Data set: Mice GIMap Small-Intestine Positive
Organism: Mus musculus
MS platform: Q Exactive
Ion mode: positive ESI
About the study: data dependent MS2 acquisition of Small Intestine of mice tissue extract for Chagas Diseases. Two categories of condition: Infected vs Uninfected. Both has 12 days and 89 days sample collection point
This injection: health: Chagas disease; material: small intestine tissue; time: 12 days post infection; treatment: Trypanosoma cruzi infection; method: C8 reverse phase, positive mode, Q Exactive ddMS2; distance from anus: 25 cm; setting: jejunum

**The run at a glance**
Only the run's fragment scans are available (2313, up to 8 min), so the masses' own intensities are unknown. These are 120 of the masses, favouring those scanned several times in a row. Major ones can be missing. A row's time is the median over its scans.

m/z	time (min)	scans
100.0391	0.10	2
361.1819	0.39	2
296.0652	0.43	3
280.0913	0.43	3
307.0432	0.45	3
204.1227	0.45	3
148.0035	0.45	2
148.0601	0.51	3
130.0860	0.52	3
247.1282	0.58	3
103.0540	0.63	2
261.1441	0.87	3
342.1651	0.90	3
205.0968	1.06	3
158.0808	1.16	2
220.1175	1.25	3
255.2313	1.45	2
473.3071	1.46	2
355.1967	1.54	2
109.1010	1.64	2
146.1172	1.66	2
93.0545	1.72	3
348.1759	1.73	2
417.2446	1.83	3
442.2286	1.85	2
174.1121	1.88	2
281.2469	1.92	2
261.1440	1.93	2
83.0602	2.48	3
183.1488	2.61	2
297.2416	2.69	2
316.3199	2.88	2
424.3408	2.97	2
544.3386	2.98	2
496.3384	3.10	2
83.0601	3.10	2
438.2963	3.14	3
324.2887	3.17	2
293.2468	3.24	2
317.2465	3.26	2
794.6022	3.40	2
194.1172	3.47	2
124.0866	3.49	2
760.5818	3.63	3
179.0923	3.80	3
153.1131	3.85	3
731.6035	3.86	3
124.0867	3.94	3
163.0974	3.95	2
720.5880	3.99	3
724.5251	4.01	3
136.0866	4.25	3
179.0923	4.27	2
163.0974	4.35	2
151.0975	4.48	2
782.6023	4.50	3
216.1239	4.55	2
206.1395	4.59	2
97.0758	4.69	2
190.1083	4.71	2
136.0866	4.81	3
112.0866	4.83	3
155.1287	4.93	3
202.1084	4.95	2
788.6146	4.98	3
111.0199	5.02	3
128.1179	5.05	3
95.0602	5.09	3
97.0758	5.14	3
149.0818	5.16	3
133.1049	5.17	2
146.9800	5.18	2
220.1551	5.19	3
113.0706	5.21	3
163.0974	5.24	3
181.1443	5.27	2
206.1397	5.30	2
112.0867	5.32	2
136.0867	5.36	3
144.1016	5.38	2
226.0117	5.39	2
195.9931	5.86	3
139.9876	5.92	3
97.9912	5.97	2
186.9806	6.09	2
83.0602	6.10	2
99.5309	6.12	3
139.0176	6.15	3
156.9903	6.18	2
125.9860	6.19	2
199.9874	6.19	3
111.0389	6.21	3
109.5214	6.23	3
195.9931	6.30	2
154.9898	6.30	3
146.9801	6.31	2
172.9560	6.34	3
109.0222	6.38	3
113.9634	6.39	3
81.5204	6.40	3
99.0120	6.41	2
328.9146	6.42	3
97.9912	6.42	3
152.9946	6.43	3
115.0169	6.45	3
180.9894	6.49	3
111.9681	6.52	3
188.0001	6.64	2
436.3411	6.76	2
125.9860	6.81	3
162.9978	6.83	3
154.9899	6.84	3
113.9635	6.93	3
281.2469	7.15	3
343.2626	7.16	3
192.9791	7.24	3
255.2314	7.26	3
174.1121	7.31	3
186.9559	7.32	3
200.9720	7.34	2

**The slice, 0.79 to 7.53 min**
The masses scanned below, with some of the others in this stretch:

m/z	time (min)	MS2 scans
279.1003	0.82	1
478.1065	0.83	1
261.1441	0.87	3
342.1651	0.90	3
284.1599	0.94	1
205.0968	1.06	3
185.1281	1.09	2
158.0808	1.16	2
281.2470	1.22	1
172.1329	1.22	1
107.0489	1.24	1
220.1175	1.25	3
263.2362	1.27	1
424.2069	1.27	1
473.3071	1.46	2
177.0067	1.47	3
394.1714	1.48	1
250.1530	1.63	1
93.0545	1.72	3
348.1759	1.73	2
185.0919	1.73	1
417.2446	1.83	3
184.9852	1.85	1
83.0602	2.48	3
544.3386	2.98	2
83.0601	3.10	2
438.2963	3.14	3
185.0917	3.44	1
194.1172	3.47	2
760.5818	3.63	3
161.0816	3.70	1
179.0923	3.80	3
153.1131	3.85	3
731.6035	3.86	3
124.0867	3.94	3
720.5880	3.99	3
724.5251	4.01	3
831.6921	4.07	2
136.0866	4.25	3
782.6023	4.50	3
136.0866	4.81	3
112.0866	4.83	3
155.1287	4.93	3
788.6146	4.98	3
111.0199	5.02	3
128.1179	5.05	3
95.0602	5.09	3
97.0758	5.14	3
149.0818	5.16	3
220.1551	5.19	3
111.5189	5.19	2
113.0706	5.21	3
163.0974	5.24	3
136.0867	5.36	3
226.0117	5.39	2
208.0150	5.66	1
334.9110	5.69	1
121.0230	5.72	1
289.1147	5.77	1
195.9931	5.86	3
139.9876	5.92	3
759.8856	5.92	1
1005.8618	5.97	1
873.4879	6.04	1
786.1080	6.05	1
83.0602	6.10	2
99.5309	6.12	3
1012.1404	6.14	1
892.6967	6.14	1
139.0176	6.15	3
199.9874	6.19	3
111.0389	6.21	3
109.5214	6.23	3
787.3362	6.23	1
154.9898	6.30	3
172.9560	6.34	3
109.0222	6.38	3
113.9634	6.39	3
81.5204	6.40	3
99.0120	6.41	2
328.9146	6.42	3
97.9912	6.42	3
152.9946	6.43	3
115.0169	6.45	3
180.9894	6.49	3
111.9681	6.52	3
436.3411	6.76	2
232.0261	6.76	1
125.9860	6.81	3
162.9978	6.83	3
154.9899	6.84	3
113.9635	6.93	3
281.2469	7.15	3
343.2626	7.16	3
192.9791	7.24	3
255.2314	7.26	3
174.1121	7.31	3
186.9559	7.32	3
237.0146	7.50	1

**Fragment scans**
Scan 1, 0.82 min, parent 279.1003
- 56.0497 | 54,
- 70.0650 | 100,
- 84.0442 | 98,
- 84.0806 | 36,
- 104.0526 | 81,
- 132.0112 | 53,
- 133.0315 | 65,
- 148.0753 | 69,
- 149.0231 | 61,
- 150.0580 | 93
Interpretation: Likely gamma-Glutamylmethionine, CSCCC(NC(=O)CCC(N)C(=O)O)C(=O)O (C10H18N2O5S, [M+H]+). Class: Carboxylic acids and derivatives.
Fragment ions:
- 150.0580 C5H12NO2S+ (*NC(CCSC)C(=O)O)
- 149.0231 C8H5O3+
- 148.0753 C9H10NO+
- 133.0315 C5H9O2S+ (*C(CCSC)C(=O)O)
- 132.0112 C4H6NO2S+
- 104.0526 C4H10NS+
- 84.0806 C5H10N+
- 84.0442 C4H6NO+
- 70.0650 C4H8N+
- 56.0497 C3H6N+
Ranked candidates for C10H18N2O5S [M+H]+:
- gamma-Glutamylmethionine, CSCCC(NC(=O)CCC(N)C(=O)O)C(=O)O, p=0.71
- not listed, p=0.29

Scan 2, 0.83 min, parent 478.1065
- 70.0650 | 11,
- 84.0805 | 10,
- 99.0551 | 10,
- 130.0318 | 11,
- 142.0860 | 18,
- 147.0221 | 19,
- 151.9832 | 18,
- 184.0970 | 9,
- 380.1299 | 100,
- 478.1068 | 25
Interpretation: Neutral losses: H3PO4 to 380.1299. Small ions: 142.0860 C7H12NO2+, 99.0551 C4H7N2O+, 84.0805 C5H10N+, 70.0650 C4H8N+. Formula: undetermined. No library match.

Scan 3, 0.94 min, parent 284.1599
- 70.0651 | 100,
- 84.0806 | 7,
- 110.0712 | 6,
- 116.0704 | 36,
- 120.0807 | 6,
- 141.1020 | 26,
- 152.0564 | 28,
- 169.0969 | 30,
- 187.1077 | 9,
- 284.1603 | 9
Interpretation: Tentatively Pro-Ala-Pro, CC(NC(=O)C1CCCN1)C(=O)N1CCCC1C(=O)O or a related isomer (C13H21N3O4, [M+H]+). Class: Polypeptides.
Fragment ions:
- 284.1603 C13H22N3O4+ (precursor)
- 187.1077 C8H15N2O3+ (C5H7NO lost)
- 169.0969 C8H13N2O2+
- 141.1020 C7H13N2O+
- 120.0807 C8H10N+
- 116.0704 C5H10NO2+
- 110.0712 C5H8N3+
- 84.0806 C5H10N+
- 70.0651 C4H8N+

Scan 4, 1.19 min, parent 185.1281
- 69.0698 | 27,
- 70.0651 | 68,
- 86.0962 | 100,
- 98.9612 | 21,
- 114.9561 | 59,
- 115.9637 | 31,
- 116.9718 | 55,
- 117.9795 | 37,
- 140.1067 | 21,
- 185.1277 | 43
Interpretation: Tentative composition C9H17N2O2+. Class: Carboxylic acids and derivatives.
Fragment ions:
- 185.1277 C9H17N2O2+ (precursor)
- 140.1067 C8H14NO+ (CH3NO lost)
- 86.0962 C5H12N+ (C4H5NO2 lost)
- 70.0651 C4H8N+
- 69.0698 C5H9+
Ranked candidates for C9H16N2O2 [M+H]+:
- 3-methyl-6-(2-methylpropyl)piperazine-2,5-dione, CC(C)CC1NC(=O)C(C)NC1=O, p=0.11
- 3-[(2S)-Butan-2-yl]-6-methylpiperazine-2,5-dione, CCC(C)C1NC(=O)C(C)NC1=O, p=0.08
- not listed, p=0.81

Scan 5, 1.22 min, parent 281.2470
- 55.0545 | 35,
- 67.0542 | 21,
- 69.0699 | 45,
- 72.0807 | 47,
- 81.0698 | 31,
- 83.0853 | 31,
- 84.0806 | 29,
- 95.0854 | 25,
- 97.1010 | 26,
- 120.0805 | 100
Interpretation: Small ions: 97.1010 C7H13+, 95.0854 C7H11+, 83.0853 C6H11+, 81.0698 C6H9+, 72.0807 C4H10N+, 69.0699 C5H9+, 67.0542 C5H7+, 55.0545 C4H7+. Formula: undetermined. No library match.

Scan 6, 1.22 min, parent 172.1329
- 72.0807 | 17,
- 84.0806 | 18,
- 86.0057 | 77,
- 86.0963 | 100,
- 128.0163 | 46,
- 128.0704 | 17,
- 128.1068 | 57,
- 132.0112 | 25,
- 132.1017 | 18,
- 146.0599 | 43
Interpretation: C9H18NO2+; most likely C9H17NO2 as [M+H]+. No structure assigned. A better scan would help confirm this.
Fragment ions:
- 132.1017 C6H14NO2+ (C3H4 lost)
- 128.1068 C7H14NO+ (C2H4O lost)
- 128.0704 C6H10NO2+ (C3H8 lost)
- 86.0963 C5H12N+ (C4H6O2 lost)
- 84.0806 C5H10N+ (C4H8O2 lost)
- 72.0807 C4H10N+

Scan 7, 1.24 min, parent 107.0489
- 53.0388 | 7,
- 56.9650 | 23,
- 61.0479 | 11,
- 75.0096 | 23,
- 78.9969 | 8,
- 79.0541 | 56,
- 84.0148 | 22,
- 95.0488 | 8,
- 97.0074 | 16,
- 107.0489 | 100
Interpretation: Composition C7H7O+; not identified further.

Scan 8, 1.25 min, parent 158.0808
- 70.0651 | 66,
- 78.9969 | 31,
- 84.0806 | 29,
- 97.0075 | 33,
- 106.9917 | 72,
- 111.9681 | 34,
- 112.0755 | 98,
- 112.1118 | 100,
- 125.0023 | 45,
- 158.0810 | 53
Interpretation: Composition C7H12NO3+; not identified further.
Fragment ions:
- 158.0810 C7H12NO3+ (precursor)
- 112.0755 C6H10NO+ (CH2O2 lost)
- 84.0806 C5H10N+ (C2H2O3 lost)
- 70.0651 C4H8N+ (C3H4O3 lost)

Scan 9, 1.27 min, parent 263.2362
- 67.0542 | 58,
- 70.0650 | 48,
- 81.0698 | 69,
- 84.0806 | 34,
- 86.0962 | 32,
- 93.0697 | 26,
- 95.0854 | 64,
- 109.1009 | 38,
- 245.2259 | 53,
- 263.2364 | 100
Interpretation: Neutral losses: H2O to 245.2259. Small ions: 109.1009 C8H13+, 95.0854 C7H11+, 93.0697 C7H9+, 81.0698 C6H9+, 67.0542 C5H7+. Formula: undetermined. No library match.

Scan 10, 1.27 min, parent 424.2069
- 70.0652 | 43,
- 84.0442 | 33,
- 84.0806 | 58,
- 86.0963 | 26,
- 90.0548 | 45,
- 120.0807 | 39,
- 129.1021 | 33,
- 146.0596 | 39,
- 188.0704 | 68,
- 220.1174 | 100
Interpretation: Tentative composition C20H30N3O7+. The call may need more than this one scan.
Fragment ions:
- 220.1174 C9H18NO5+
- 188.0704 C11H10NO2+
- 146.0596 C9H8NO+
- 129.1021 C6H13N2O+
- 120.0807 C8H10N+
- 90.0548 C3H8NO2+
- 86.0963 C5H12N+
- 84.0806 C5H10N+
- 84.0442 C4H6NO+
- 70.0652 C4H8N+
Ranked candidates for C20H29N3O7 [M+H]+:
- Ile-Tyr-Glu, CCC(C)C(N)C(=O)NC(Cc1ccc(O)cc1)C(=O)NC(CCC(=O)O)C(=O)O, p=0.23
- Leu-Tyr-Glu, CC(C)CC(N)C(=O)NC(Cc1ccc(O)cc1)C(=O)NC(CCC(=O)O)C(=O)O, p=0.04
- not listed, p=0.73

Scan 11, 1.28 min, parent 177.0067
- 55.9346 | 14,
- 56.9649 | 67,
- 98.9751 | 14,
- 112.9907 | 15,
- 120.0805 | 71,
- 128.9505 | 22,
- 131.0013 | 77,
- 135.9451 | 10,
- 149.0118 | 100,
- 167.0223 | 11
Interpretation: Reads as calcium adduct ion (CaC4H9O5+).

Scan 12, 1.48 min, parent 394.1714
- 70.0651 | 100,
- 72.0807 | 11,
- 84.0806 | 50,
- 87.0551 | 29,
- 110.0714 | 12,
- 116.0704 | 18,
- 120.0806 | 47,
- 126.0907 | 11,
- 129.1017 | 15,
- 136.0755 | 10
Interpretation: C17H24N5O6+; most likely C17H23N5O6 as [M+H]+. No structure assigned. Class: Polypeptides.
Fragment ions:
- 136.0755 C8H10NO+
- 129.1017 C6H13N2O+
- 126.0907 C7H12NO+
- 120.0806 C8H10N+
- 116.0704 C5H10NO2+
- 110.0714 C5H8N3+
- 87.0551 C3H7N2O+
- 84.0806 C5H10N+
- 72.0807 C4H10N+
- 70.0651 C4H8N+
Ranked candidates for C17H23N5O6 [M+H]+:
- Asn-Asn-Phe, NC(=O)CC(N)C(=O)NC(CC(N)=O)C(=O)NC(Cc1ccccc1)C(=O)O, p=0.09
- NCC(=O)NCC(=O)NC(CC(N)=O)C(=O)NC(Cc1ccccc1)C(=O)O (in silico), p=0.08
- not listed, p=0.83

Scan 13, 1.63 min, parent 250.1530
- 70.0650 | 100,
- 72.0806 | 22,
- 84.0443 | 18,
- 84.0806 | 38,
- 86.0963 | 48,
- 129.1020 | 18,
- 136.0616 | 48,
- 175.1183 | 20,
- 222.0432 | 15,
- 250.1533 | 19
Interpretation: Small ions: 129.1020 C6H13N2O+, 86.0963 C5H12N+, 84.0806 C5H10N+, 84.0443 C4H6NO+, 72.0806 C4H10N+, 70.0650 C4H8N+. Often a marker: 86.0963 (leucine or isoleucine immonium), 84.0806 (lysine or pipecolate immonium), 84.0443 (glutamate or glutamine fragment); isomers are possible. Formula: undetermined. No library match.

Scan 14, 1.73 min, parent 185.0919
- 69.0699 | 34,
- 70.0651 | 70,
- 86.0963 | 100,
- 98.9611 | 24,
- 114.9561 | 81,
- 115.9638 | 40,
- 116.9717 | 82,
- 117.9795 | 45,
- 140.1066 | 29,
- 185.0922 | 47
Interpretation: Composition C8H13N2O3+; not identified further.

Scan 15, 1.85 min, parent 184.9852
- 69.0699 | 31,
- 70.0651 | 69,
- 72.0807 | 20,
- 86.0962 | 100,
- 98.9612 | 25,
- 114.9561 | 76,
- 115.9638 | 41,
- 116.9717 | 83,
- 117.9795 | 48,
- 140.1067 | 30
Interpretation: Reads as inorganic or metal-containing ion. A better scan would help confirm this.

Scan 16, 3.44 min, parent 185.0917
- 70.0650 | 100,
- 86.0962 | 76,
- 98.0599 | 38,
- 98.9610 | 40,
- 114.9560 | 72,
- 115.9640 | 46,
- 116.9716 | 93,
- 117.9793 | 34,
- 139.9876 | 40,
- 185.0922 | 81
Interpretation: Composition C8H13N2O3+; not identified further.

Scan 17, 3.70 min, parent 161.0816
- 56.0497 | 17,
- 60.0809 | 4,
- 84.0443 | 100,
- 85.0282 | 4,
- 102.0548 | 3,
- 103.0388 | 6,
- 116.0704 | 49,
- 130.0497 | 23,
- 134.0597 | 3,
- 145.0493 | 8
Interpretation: Composition C8H9N4+; not identified further. A better scan would help confirm this.

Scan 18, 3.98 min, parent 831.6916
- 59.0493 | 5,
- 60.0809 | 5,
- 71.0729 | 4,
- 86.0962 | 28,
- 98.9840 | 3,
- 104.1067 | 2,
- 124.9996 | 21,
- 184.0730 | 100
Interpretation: Tentative composition C47H96N2O7P+. This ion alone may not settle the call.
Fragment ions:
- 184.0730 C5H15NO4P+
- 124.9996 C2H6O4P+
- 86.0962 C5H12N+
- 60.0809 C3H10N+
- 59.0493 C3H7O+

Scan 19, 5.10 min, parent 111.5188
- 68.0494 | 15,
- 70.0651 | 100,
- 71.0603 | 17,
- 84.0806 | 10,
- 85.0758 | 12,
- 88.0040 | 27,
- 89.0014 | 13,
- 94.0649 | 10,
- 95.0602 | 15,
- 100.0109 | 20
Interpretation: Formula: undetermined. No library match.

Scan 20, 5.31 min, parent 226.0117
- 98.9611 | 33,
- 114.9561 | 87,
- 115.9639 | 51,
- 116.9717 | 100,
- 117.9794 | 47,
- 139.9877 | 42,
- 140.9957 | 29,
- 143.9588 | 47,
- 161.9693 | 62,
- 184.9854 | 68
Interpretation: Reads as inorganic or metal-containing ion.

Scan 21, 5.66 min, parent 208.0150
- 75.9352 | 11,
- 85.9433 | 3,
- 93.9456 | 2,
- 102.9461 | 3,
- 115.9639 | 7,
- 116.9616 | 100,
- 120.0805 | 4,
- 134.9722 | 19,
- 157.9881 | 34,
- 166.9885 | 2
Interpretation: Reads as inorganic or metal-containing ion.

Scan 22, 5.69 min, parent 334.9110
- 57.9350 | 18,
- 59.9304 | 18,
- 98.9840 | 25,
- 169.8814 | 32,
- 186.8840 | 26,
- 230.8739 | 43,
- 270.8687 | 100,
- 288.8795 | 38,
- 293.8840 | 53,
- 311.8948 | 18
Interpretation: Reads as inorganic or metal-containing ion.

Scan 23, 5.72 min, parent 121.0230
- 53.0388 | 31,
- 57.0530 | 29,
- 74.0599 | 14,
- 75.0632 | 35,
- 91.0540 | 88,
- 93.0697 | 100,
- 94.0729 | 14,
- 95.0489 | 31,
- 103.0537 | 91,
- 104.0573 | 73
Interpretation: Formula: undetermined. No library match.

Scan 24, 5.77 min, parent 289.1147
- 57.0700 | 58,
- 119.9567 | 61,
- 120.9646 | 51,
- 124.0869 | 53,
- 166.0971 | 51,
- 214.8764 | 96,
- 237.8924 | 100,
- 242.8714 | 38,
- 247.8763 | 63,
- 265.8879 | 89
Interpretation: Small ions: 124.0869 C6H10N3+, 57.0700 C4H9+. Formula: undetermined. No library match.

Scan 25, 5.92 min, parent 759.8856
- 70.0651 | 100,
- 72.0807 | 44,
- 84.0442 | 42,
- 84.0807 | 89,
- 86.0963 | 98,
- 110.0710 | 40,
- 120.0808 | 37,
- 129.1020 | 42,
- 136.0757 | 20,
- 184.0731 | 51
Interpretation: Small ions: 136.0757 C8H10NO+, 129.1020 C6H13N2O+, 120.0808 C8H10N+, 110.0710 C5H8N3+, 86.0963 C5H12N+, 84.0807 C5H10N+, 84.0442 C4H6NO+, 72.0807 C4H10N+, 70.0651 C4H8N+. Often a marker: 136.0757 (tyrosine immonium), 120.0808 (phenylalanine immonium), 110.0710 (histidine immonium); isomers are possible. Formula: undetermined. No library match.

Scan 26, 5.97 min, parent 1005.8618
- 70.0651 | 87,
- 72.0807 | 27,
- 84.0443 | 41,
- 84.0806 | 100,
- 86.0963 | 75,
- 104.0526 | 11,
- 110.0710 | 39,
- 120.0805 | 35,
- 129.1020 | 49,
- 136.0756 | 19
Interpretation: Small ions: 136.0756 C8H10NO+, 129.1020 C6H13N2O+, 120.0805 C8H10N+, 110.0710 C5H8N3+, 86.0963 C5H12N+, 84.0806 C5H10N+, 84.0443 C4H6NO+, 72.0807 C4H10N+, 70.0651 C4H8N+. Often a marker: 136.0756 (tyrosine immonium), 120.0805 (phenylalanine immonium), 110.0710 (histidine immonium); isomers are possible. Formula: undetermined. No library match.

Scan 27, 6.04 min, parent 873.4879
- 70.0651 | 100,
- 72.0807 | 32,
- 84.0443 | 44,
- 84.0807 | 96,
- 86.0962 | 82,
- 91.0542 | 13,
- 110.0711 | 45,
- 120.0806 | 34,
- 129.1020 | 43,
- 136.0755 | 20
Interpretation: Small ions: 136.0755 C8H10NO+, 129.1020 C6H13N2O+, 120.0806 C8H10N+, 110.0711 C5H8N3+, 91.0542 C7H7+, 86.0962 C5H12N+, 84.0807 C5H10N+, 84.0443 C4H6NO+, 72.0807 C4H10N+, 70.0651 C4H8N+. Often a marker: 136.0755 (tyrosine immonium), 120.0806 (phenylalanine immonium), 110.0711 (histidine immonium); isomers are possible. Formula: undetermined. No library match.

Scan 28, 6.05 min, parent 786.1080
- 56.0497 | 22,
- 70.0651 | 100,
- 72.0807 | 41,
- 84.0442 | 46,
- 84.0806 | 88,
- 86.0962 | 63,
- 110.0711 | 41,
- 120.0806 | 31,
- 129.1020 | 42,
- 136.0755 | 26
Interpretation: Small ions: 136.0755 C8H10NO+, 129.1020 C6H13N2O+, 120.0806 C8H10N+, 110.0711 C5H8N3+, 86.0962 C5H12N+, 84.0806 C5H10N+, 84.0442 C4H6NO+, 72.0807 C4H10N+, 70.0651 C4H8N+, 56.0497 C3H6N+. Often a marker: 136.0755 (tyrosine immonium), 120.0806 (phenylalanine immonium), 110.0711 (histidine immonium); isomers are possible. Formula: undetermined. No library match.

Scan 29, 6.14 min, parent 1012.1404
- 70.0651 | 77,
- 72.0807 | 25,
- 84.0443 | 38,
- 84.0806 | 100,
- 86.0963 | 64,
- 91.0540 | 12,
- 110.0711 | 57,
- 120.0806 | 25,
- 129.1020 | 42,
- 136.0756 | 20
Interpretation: Small ions: 136.0756 C8H10NO+, 129.1020 C6H13N2O+, 120.0806 C8H10N+, 110.0711 C5H8N3+, 91.0540 C7H7+, 86.0963 C5H12N+, 84.0806 C5H10N+, 84.0443 C4H6NO+, 72.0807 C4H10N+, 70.0651 C4H8N+. Often a marker: 136.0756 (tyrosine immonium), 120.0806 (phenylalanine immonium), 110.0711 (histidine immonium); isomers are possible. Formula: undetermined. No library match.

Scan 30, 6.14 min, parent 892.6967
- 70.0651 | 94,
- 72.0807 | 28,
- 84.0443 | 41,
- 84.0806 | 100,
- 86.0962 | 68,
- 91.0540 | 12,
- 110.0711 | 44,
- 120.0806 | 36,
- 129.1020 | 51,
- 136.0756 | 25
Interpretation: Small ions: 136.0756 C8H10NO+, 129.1020 C6H13N2O+, 120.0806 C8H10N+, 110.0711 C5H8N3+, 91.0540 C7H7+, 86.0962 C5H12N+, 84.0806 C5H10N+, 84.0443 C4H6NO+, 72.0807 C4H10N+, 70.0651 C4H8N+. Often a marker: 136.0756 (tyrosine immonium), 120.0806 (phenylalanine immonium), 110.0711 (histidine immonium); isomers are possible. Formula: undetermined. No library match.

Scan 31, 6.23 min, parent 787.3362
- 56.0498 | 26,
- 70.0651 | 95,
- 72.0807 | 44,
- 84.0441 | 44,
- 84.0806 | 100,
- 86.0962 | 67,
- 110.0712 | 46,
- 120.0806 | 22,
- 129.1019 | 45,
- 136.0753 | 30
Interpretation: Small ions: 136.0753 C8H10NO+, 129.1019 C6H13N2O+, 120.0806 C8H10N+, 110.0712 C5H8N3+, 86.0962 C5H12N+, 84.0806 C5H10N+, 84.0441 C4H6NO+, 72.0807 C4H10N+, 70.0651 C4H8N+, 56.0498 C3H6N+. Often a marker: 136.0753 (tyrosine immonium), 120.0806 (phenylalanine immonium), 110.0712 (histidine immonium); isomers are possible. Formula: undetermined. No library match.

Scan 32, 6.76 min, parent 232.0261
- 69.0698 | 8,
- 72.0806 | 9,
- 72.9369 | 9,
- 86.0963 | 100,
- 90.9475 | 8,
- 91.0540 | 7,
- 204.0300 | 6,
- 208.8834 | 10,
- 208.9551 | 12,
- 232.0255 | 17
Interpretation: Small ions: 91.0540 C7H7+, 69.0698 C5H9+. Formula: undetermined. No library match.

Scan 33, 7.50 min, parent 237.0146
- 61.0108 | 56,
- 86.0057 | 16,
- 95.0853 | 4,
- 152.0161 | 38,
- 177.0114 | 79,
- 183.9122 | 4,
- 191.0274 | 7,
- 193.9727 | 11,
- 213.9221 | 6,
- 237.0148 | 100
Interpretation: [M+H]+ of C10H8N2OS2; best candidate, uncertain: 2-(4,5-dihydro-1,3-thiazol-2-yl)-1,3-benzothiazol-6-ol, Oc1ccc2nc(C3=NCCS3)sc2c1. Class: Benzothiazoles.
Fragment ions:
- 237.0148 C10H9N2OS2+ (precursor)
- 191.0274 C9H7N2OS+ (CH2S lost)
- 177.0114 C8H5N2OS+ (C2H4S lost)
- 152.0161 C7H6NOS+ (C3H3NS lost)
- 86.0057 C3H4NS+
- 61.0108 C2H5S+
Ranked candidates for C10H8N2OS2 [M+H]+:
- 2-(4,5-dihydro-1,3-thiazol-2-yl)-1,3-benzothiazol-6-ol, Oc1ccc2nc(C3=NCCS3)sc2c1, p=0.52
- 2-(4,5-dihydro-1,3-thiazol-2-yl)-1,2-benzothiazol-3-one, O=c1c2ccccc2sn1C1=NCCS1, p=0.04
- 2-(4,5-dihydro-1,3-thiazol-2-yl)-1,3-benzothiazol-4-ol, Oc1cccc2sc(C3=NCCS3)nc12, p=0.04
- not listed, p=0.40

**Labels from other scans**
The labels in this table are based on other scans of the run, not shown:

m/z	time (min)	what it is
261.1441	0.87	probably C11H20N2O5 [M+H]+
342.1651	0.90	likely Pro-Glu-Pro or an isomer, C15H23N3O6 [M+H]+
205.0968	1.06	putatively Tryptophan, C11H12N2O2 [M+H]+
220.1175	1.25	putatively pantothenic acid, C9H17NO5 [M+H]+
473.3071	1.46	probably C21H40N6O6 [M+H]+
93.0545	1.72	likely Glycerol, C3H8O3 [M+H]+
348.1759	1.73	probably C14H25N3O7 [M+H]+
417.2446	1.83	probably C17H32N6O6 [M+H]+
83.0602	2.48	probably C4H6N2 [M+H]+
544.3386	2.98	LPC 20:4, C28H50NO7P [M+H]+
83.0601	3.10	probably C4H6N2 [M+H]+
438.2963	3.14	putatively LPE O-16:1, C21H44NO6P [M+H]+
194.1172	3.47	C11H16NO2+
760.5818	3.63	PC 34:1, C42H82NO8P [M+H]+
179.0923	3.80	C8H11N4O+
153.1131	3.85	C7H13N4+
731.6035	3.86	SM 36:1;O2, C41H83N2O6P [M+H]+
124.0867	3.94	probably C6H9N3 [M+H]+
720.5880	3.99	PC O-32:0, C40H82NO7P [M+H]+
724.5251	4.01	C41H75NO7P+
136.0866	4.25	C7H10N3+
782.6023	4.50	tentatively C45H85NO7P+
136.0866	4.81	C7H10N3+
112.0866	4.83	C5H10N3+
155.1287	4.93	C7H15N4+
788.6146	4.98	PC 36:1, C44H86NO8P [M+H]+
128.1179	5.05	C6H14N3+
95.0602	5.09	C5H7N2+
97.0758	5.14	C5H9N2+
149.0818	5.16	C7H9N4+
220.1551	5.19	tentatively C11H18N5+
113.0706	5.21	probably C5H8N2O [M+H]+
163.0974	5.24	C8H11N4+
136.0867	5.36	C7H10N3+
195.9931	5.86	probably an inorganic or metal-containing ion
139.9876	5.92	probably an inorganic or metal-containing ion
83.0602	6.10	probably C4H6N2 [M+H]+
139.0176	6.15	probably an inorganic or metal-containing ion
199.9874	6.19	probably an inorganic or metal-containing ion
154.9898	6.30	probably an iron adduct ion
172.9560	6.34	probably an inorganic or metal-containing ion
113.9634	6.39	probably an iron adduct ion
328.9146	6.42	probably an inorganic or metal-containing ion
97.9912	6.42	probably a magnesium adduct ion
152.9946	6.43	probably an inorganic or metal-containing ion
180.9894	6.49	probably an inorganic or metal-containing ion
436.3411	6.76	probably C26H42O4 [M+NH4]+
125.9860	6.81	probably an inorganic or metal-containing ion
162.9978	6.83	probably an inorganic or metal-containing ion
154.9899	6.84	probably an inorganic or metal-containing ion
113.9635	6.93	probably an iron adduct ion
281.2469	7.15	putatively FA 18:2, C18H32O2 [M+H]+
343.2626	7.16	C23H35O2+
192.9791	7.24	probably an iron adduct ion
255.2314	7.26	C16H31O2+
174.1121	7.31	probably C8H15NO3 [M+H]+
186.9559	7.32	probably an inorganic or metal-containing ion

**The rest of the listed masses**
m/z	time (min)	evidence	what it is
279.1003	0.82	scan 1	likely gamma-Glutamylmethionine, C10H18N2O5S [M+H]+
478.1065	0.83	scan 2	no label
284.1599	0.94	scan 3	tentatively Pro-Ala-Pro or an isomer, C13H21N3O4 [M+H]+
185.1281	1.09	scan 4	tentatively C9H17N2O2+
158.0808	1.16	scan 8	C7H12NO3+
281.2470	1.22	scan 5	no label
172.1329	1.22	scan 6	probably C9H17NO2 [M+H]+
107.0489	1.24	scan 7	probably C7H7O+
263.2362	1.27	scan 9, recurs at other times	no label (perhaps background, or a peak's tail)
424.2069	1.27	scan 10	tentatively C20H30N3O7+
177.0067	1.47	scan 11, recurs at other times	probably a calcium adduct ion (perhaps background, or a peak's tail)
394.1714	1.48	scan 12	probably C17H23N5O6 [M+H]+
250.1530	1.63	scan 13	no label
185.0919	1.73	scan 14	probably C8H13N2O3+
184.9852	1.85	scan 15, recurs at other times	probably an inorganic or metal-containing ion (perhaps background, or a peak's tail)
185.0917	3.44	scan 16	probably C8H13N2O3+
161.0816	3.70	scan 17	probably C8H9N4+
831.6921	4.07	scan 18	tentatively C47H96N2O7P+
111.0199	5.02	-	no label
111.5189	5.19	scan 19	no label
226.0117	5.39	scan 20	probably an inorganic or metal-containing ion
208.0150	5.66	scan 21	probably an inorganic or metal-containing ion
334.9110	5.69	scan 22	probably an inorganic or metal-containing ion
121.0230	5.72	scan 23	no label
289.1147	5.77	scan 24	no label
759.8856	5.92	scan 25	no label
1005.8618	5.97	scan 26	no label
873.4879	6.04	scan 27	no label
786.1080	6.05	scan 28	no label
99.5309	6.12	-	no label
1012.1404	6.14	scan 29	no label
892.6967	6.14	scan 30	no label
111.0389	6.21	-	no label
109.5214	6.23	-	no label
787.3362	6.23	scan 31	no label
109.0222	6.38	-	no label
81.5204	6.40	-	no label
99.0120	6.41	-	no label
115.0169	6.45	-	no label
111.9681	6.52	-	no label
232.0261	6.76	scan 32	no label
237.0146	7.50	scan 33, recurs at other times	tentatively 2-(4,5-dihydro-1,3-thiazol-2-yl)-1,3-benzothiazol-6-ol, C10H8N2OS2 [M+H]+ (perhaps background, or a peak's tail)